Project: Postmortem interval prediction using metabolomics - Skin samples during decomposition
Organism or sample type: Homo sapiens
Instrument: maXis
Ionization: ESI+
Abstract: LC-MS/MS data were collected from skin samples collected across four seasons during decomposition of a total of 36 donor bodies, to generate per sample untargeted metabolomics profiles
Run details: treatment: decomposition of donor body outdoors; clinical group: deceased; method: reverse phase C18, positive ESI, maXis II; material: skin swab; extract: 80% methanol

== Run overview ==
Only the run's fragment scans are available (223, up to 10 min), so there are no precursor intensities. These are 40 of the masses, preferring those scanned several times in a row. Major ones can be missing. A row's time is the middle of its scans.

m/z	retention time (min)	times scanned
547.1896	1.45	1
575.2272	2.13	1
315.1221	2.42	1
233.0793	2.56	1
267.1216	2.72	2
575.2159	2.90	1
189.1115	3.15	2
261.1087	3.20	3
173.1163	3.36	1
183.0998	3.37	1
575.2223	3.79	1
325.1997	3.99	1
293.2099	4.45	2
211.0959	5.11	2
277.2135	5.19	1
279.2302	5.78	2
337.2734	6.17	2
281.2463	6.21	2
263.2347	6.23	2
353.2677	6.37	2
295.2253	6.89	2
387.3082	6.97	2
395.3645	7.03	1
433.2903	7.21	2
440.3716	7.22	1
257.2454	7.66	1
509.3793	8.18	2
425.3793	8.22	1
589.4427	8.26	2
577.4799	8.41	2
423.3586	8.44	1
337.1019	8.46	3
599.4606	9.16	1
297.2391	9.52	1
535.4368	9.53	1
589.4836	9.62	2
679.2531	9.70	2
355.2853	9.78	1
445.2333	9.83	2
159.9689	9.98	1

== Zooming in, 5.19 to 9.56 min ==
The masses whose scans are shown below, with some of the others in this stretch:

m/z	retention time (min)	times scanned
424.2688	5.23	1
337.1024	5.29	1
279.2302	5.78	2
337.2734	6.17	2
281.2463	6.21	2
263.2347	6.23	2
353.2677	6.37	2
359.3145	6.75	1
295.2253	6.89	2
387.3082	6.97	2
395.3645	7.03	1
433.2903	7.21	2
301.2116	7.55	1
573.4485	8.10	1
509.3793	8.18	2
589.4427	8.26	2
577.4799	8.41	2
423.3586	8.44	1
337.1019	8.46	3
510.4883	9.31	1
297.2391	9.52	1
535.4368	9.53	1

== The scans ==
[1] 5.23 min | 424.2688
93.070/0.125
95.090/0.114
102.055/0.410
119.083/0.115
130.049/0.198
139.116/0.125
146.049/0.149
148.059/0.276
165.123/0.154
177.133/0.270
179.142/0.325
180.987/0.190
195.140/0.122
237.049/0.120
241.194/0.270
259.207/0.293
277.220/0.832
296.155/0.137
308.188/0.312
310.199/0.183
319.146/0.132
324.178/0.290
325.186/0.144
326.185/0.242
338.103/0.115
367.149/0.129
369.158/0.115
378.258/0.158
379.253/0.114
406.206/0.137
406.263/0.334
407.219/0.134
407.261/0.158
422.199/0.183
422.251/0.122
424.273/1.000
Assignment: Assigned ions: 406.263 C23H36NO5+, 179.142 C12H19O+, 102.055 C4H8NO2+. Best ion formula, uncertain: C23H38NO6+.

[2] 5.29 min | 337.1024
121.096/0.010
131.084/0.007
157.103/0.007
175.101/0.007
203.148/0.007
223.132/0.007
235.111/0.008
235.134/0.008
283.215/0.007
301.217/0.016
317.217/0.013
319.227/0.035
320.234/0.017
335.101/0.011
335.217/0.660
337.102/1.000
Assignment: Best ion formula, uncertain: C18H18NaO5+. Another ion of the same compound would help confirm this.

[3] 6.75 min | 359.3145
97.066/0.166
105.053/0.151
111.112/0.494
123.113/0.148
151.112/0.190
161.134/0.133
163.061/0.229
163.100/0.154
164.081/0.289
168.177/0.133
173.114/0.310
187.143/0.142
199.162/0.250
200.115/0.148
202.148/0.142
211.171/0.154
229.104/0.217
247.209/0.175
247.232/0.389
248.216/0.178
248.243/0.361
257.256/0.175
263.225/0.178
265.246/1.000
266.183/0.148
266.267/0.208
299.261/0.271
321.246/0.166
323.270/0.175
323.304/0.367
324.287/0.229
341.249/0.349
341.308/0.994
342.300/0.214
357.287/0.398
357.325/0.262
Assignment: The ion is C21H43O4+. This scan alone may not settle the call. Some main peaks are unassigned, so the spectrum may be mixed.

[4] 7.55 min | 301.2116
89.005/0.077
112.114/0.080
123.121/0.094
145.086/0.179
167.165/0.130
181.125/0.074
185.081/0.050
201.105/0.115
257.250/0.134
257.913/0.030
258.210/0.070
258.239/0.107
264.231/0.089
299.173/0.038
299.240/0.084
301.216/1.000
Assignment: Best ion formula, uncertain: C18H30NaO2+. Another ion of the same compound would help confirm this.

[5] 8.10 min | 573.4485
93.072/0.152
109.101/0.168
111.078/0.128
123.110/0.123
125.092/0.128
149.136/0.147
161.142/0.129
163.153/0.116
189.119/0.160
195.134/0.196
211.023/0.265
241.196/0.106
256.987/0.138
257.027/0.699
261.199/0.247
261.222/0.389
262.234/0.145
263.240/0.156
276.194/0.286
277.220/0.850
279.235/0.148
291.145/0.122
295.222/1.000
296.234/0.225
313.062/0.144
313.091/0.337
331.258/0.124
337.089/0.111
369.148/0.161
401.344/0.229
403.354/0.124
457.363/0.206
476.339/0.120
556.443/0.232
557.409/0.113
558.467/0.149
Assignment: Best ion formula, uncertain: C36H61O5+. This scan alone may not settle the call. Some main peaks are unassigned, so the spectrum may be mixed.

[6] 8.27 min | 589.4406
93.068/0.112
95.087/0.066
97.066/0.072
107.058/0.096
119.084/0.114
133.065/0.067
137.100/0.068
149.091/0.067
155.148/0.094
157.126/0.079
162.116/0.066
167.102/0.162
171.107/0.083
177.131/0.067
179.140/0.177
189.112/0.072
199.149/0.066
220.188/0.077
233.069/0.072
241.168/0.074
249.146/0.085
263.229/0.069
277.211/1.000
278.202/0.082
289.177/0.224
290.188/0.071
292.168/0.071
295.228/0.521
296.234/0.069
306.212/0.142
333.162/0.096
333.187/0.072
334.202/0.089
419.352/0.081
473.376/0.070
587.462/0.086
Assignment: By mass alone: 97.066 C6H9O+, 95.087 C7H11+.

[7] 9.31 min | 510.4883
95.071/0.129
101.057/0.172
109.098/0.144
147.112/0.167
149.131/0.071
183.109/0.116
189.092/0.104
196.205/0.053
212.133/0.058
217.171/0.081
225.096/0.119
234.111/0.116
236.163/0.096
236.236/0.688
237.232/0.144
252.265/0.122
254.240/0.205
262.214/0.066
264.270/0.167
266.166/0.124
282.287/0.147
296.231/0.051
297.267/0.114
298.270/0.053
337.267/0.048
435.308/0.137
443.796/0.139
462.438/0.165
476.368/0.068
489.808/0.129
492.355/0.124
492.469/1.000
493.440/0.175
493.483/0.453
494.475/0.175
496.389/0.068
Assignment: Fragments: 264.270 C18H34N+, 236.236 C16H30N+. Best ion formula, uncertain: C32H64NO3+. Some main peaks are unassigned, so the spectrum may be mixed.

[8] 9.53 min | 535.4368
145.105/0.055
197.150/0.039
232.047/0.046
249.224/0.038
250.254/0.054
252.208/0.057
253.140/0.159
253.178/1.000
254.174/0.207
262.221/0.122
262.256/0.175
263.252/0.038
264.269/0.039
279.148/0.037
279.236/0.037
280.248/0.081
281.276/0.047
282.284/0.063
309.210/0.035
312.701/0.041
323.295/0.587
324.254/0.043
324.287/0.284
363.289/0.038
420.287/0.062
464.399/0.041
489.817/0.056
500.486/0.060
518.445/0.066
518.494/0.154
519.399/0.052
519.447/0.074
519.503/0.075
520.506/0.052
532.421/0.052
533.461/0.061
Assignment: Peaks explained: 519.399 C32H55O5+, 323.295 C21H39O2+, 253.178 C15H25O3+. Best ion formula, uncertain: C33H59O5+.

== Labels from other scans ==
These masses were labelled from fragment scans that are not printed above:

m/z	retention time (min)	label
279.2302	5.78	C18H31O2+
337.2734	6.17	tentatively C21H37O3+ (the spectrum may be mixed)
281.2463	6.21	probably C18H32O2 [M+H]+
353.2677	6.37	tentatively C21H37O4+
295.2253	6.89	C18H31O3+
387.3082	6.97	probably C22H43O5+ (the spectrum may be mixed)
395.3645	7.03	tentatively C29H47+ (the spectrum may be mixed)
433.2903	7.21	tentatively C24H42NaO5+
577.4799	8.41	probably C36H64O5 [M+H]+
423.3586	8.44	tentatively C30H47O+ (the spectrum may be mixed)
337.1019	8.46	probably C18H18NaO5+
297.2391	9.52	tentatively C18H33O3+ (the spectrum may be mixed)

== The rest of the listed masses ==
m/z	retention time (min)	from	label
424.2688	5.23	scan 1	tentatively C23H38NO6+
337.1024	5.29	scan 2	tentatively C18H18NaO5+
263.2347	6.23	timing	probably [M+H-H2O]+ of the molecule that gives 281.2463 (C18H32O2)
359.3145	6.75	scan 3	probably C21H43O4+ (the spectrum may be mixed)
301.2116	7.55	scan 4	tentatively C18H30NaO2+
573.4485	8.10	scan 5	tentatively C36H61O5+ (the spectrum may be mixed)
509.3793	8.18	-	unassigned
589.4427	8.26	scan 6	unassigned
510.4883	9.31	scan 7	tentatively C32H64NO3+ (the spectrum may be mixed)
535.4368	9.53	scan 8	tentatively C33H59O5+

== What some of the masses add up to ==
- At 6.21 min, 2 masses probably come from one molecule, C18H32O2: 281.2463 [M+H]+ and 263.2347 [M+H-H2O]+.